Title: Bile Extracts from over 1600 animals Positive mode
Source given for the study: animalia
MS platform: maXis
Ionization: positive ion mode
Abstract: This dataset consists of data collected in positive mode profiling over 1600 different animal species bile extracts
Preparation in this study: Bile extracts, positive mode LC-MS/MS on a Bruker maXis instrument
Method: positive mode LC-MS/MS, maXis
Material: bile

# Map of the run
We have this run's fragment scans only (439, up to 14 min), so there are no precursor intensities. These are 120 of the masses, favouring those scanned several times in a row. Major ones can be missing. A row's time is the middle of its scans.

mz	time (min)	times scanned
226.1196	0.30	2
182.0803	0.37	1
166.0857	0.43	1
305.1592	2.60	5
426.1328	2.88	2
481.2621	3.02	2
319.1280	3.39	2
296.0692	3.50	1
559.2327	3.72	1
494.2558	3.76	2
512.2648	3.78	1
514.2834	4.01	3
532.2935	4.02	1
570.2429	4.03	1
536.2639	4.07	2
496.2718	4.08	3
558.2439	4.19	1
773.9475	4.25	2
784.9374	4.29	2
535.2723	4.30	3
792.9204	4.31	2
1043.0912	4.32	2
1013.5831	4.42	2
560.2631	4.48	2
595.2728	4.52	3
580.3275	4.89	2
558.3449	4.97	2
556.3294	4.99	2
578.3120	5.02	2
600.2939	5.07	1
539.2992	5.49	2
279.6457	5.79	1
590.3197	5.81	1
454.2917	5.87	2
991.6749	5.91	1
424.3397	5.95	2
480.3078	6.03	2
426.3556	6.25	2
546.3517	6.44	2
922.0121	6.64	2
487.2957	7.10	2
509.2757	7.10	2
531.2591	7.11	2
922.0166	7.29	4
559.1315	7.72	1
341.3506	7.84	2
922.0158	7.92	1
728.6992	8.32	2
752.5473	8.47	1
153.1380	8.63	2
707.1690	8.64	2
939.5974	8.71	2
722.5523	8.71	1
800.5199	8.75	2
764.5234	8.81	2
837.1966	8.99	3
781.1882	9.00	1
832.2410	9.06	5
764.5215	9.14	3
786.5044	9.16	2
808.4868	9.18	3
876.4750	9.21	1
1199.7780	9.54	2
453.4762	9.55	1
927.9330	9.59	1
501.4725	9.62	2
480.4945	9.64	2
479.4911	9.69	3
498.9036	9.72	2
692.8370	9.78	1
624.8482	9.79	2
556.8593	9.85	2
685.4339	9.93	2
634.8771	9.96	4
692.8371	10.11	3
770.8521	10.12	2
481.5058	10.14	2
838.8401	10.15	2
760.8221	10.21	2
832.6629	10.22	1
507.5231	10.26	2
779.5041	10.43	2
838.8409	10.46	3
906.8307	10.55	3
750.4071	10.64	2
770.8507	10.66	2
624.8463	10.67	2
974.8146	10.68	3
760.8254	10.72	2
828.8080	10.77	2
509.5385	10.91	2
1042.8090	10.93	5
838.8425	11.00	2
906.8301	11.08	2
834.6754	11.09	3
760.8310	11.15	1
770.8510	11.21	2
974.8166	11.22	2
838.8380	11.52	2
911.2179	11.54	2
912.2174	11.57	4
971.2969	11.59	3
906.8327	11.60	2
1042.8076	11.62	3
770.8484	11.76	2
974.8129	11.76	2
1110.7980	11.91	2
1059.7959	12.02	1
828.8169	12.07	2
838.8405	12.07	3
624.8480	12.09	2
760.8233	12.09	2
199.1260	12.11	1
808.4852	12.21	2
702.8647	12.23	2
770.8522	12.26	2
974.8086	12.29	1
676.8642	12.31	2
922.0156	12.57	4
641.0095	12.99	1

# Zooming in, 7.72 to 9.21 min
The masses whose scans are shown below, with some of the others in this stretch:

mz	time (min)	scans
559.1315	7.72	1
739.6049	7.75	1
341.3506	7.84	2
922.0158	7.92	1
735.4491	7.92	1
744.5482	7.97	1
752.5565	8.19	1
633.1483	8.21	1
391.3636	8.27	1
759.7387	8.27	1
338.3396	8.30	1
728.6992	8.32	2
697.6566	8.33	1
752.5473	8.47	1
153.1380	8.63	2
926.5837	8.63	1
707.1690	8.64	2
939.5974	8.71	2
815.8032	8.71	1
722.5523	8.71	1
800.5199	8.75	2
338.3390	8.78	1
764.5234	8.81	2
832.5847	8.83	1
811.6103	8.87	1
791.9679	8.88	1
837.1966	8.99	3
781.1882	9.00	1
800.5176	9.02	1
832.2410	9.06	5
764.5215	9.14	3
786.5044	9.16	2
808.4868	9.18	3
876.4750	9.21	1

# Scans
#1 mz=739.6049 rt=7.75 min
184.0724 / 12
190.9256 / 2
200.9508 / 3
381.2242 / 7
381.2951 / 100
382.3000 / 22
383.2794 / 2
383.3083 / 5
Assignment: Composition C42H84NaO8+; not identified further. Confidence 0.96.
Assigned peaks:
  m/z 383.3083 C21H44NaO4+

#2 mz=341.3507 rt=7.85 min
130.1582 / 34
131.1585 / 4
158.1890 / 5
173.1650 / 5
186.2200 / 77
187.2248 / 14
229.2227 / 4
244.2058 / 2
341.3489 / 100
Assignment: Likely 1-dodecyl-3-octylurea, CCCCCCCCCCCCNC(=O)NCCCCCCCC or a close isomer (C21H44N2O, [M+H]+). Confidence 0.74.
Assigned peaks:
  m/z 341.3489 C21H45N2O+ precursor
  m/z 186.2200 C12H28N+
  m/z 173.1650 C9H21N2O+
  m/z 158.1890 C10H24N+
  m/z 130.1582 C8H20N+

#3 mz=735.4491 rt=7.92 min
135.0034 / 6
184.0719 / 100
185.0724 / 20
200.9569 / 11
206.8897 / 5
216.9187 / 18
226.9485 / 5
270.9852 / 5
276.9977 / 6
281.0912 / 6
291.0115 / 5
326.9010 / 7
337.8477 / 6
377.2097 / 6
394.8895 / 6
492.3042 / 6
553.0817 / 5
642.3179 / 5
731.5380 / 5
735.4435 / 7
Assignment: A weak lead: SM 33:5;O3, C38H69N2O7P, [M+K]+. Confidence 0.52.

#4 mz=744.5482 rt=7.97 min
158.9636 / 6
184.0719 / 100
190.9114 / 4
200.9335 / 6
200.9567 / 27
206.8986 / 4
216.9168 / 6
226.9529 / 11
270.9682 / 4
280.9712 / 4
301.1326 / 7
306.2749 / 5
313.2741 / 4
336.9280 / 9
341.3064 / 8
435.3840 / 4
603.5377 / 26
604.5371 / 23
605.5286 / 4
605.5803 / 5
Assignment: Tentative composition C41H79NO8P+. Confidence 0.80.
Assigned peaks:
  m/z 604.5371 C35H75NO4P+
  m/z 603.5377 C39H71O4+
  m/z 435.3840 C28H51O3+
  m/z 184.0719 C5H15NO4P+

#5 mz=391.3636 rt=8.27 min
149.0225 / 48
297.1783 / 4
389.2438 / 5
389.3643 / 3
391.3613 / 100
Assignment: Composition C23H48N2NaO+; not identified further. This ion alone may not settle the call.

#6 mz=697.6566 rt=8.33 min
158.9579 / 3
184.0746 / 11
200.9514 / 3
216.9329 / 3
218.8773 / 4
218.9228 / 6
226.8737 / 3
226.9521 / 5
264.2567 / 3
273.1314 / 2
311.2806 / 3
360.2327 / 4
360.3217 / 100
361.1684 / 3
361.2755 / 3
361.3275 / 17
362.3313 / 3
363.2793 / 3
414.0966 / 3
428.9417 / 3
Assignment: Composition C44H86N2NaO2+; not identified further. This ion alone may not settle the call. Confidence 0.92.

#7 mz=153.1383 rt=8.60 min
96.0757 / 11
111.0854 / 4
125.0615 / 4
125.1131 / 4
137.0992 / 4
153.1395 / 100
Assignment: Tentative composition C9H17N2+.

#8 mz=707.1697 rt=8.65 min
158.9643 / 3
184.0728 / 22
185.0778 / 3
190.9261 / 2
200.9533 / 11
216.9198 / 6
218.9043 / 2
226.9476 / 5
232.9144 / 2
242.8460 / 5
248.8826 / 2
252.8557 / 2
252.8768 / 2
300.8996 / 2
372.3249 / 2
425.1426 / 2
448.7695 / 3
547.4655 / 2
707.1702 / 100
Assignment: Likely siloxane background ion. A better scan would help confirm this. Confidence 0.93.

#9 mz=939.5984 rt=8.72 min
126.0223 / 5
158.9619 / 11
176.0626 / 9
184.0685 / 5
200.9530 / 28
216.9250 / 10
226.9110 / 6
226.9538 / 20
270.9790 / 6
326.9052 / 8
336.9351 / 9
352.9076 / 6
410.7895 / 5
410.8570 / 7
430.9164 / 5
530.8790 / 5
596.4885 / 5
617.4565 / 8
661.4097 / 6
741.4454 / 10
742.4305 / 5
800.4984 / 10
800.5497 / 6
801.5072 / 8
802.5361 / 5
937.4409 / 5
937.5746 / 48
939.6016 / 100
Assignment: Tentative composition C51H88O13P+. A better scan would help confirm this.

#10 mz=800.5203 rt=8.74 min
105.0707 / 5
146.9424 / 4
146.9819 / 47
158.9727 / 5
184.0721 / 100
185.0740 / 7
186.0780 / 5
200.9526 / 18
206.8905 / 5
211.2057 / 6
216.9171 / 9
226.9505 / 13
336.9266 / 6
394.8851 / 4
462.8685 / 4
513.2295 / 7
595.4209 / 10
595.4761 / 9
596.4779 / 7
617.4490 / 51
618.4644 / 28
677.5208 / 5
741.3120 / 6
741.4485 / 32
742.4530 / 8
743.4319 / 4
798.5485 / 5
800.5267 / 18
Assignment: Composition C44H76NNaO8P+; not identified further. Confidence 0.98.
Assigned peaks:
  m/z 800.5267 C44H76NNaO8P+ precursor
  m/z 741.4485 C41H67NaO8P+ (C3H9N lost)
  m/z 211.2057 C14H27O+
  m/z 146.9819 C2H5NaO4P+
  m/z 105.0707 C8H9+

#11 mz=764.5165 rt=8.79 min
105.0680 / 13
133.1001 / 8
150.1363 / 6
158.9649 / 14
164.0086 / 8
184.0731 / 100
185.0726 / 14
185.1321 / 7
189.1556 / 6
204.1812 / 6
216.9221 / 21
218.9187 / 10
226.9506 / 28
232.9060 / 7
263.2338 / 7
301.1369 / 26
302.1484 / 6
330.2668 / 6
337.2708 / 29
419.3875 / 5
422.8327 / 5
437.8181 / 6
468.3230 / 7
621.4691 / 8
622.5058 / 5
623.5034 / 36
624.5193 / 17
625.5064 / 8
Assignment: Tentative composition C43H75NO8P+. Confidence 0.83.
Assigned peaks:
  m/z 623.5034 C41H67O4+
  m/z 468.3230 C26H47NO4P+
  m/z 419.3875 C28H51O2+
  m/z 337.2708 C21H37O3+
  m/z 263.2338 C18H31O+
  m/z 185.1321 C14H17+
  m/z 184.0731 C5H15NO4P+
  m/z 133.1001 C10H13+
  m/z 105.0680 C8H9+

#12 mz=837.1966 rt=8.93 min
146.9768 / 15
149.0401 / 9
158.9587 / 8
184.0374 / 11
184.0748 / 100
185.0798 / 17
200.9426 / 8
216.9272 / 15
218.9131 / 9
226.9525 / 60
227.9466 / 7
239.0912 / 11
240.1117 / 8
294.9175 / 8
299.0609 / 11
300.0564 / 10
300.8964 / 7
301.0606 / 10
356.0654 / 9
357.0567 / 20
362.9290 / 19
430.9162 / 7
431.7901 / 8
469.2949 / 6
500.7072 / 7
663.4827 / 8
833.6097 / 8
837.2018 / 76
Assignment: Likely siloxane background ion. A better scan would help confirm this. Confidence 0.93.

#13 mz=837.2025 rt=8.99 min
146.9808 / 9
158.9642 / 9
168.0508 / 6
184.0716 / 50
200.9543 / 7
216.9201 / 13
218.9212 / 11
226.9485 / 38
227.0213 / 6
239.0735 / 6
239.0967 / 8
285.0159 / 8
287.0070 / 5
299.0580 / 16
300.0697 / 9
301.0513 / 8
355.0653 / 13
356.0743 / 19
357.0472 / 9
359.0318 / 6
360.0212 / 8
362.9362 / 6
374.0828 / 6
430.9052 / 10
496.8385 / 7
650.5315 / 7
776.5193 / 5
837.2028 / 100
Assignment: Likely siloxane background ion. A better scan would help confirm this. Confidence 0.93.

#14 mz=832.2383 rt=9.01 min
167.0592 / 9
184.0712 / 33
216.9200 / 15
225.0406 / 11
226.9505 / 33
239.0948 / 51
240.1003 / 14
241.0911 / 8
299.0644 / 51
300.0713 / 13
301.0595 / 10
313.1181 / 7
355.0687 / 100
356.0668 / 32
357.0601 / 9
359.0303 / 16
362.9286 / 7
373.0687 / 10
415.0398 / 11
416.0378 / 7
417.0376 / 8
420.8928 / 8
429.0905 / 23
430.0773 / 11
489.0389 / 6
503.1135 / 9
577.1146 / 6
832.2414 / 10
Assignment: Likely siloxane background ion. A better scan would help confirm this. Confidence 0.93.

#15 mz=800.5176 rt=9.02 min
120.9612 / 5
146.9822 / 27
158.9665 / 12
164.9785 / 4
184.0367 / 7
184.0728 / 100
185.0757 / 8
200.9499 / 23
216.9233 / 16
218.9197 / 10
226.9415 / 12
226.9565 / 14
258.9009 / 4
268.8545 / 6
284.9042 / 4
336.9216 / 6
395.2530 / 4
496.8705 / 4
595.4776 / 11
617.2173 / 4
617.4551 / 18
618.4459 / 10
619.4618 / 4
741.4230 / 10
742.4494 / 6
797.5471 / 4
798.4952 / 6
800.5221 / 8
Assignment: A weak lead: PC 38:8;O, C46H76NO9P, [M+H-H2O]+. Confidence 0.61.
Assigned peaks:
  m/z 800.5221 C46H75NO8P+ precursor
  m/z 395.2530 C19H40O6P+
  m/z 184.0728 C5H15NO4P+
  m/z 184.0367 C4H11NO5P+
  m/z 146.9822 C4H4O4P+

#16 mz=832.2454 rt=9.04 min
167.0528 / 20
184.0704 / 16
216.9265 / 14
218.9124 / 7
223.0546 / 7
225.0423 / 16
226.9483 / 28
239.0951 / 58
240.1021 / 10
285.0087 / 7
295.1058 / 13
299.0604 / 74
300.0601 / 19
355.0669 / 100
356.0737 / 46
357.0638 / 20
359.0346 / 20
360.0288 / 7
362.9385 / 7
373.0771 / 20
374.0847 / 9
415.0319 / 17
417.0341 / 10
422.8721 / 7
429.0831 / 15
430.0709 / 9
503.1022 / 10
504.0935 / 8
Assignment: Likely siloxane background ion. Confidence 0.95.

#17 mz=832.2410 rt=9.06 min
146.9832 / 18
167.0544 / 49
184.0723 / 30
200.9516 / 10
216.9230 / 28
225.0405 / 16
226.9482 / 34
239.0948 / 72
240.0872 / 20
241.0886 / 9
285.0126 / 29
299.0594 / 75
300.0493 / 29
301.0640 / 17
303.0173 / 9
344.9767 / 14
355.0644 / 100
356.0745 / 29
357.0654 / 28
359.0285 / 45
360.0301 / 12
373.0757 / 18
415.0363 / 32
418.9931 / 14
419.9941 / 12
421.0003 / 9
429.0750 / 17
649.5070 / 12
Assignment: Likely siloxane background ion. Confidence 0.95.

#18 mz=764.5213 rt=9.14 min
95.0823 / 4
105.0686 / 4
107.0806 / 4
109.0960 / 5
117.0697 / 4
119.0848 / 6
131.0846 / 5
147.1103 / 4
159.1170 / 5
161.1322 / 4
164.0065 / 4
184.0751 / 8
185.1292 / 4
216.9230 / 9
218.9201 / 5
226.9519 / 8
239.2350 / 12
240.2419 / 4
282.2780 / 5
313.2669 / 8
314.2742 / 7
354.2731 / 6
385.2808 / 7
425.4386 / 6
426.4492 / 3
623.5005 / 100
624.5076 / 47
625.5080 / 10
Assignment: Composition C43H75NO8P+; not identified further. Confidence 0.97.
Assigned peaks:
  m/z 624.5076 C37H71NO4P+
  m/z 623.5005 C41H67O4+
  m/z 354.2731 C17H41NO4P+
  m/z 282.2780 C18H36NO+
  m/z 239.2350 C16H31O+
  m/z 184.0751 C12H10NO+
  m/z 161.1322 C12H17+
  m/z 159.1170 C12H15+
  m/z 131.0846 C10H11+
  m/z 119.0848 C9H11+
  m/z 105.0686 C8H9+

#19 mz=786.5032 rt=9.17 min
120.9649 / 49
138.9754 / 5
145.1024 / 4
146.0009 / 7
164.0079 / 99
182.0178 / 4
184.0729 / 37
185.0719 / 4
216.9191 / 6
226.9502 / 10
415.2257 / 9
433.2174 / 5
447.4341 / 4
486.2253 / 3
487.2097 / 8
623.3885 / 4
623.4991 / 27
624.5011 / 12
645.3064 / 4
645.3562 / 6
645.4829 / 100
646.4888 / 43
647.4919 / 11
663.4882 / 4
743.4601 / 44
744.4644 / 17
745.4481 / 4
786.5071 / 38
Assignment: Composition C43H74NNaO8P+; not identified further. Confidence 0.96. Likely class: Glycerophospholipids. A better scan would help confirm this.
Assigned peaks:
  m/z 786.5071 C43H74NNaO8P+ precursor
  m/z 743.4601 C41H69NaO8P+ (C2H5N lost)
  m/z 645.4829 C41H66NaO4+
  m/z 645.3562 C34H55NaO8P+
  m/z 164.0079 C2H8NNaO4P+
  m/z 146.0009 C4H5NO3P+

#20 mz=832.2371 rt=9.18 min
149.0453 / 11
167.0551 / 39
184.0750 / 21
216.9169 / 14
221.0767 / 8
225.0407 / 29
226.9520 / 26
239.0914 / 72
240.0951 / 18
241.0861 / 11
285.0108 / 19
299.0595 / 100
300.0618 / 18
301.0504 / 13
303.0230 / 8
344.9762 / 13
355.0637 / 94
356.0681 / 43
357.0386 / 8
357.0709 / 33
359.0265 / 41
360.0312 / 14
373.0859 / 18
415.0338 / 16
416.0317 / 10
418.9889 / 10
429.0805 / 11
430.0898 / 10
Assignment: Likely siloxane background ion. Confidence 0.95.

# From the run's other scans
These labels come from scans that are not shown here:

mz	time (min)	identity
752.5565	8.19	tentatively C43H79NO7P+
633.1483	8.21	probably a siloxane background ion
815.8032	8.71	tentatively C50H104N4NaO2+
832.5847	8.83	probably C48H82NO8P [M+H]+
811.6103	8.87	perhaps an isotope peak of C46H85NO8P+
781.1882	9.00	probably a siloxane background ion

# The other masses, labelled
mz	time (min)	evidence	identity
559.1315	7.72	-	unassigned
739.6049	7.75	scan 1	C42H84NaO8+
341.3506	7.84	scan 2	likely 1-dodecyl-3-octylurea or an isomer, C21H44N2O [M+H]+, usually a lab contaminant
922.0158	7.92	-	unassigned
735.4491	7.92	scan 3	tentatively SM 33:5;O3, C38H69N2O7P [M+K]+
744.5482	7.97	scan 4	tentatively C41H79NO8P+
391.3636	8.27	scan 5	probably C23H48N2NaO+
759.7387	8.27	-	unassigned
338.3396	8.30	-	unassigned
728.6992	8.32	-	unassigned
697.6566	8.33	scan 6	probably C44H86N2NaO2+
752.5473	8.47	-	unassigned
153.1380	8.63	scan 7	tentatively C9H17N2+
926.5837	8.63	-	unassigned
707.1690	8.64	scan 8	probably a siloxane background ion
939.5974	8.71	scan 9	tentatively C51H88O13P+
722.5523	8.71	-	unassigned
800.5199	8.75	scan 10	C44H76NNaO8P+
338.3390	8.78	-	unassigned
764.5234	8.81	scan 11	tentatively C43H75NO8P+
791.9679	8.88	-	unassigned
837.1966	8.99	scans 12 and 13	probably a siloxane background ion
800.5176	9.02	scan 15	tentatively PC 38:8;O, C46H76NO9P [M+H-H2O]+
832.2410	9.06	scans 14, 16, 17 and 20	probably a siloxane background ion
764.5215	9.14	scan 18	C43H75NO8P+
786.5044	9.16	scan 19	probably C43H74NNaO8P+
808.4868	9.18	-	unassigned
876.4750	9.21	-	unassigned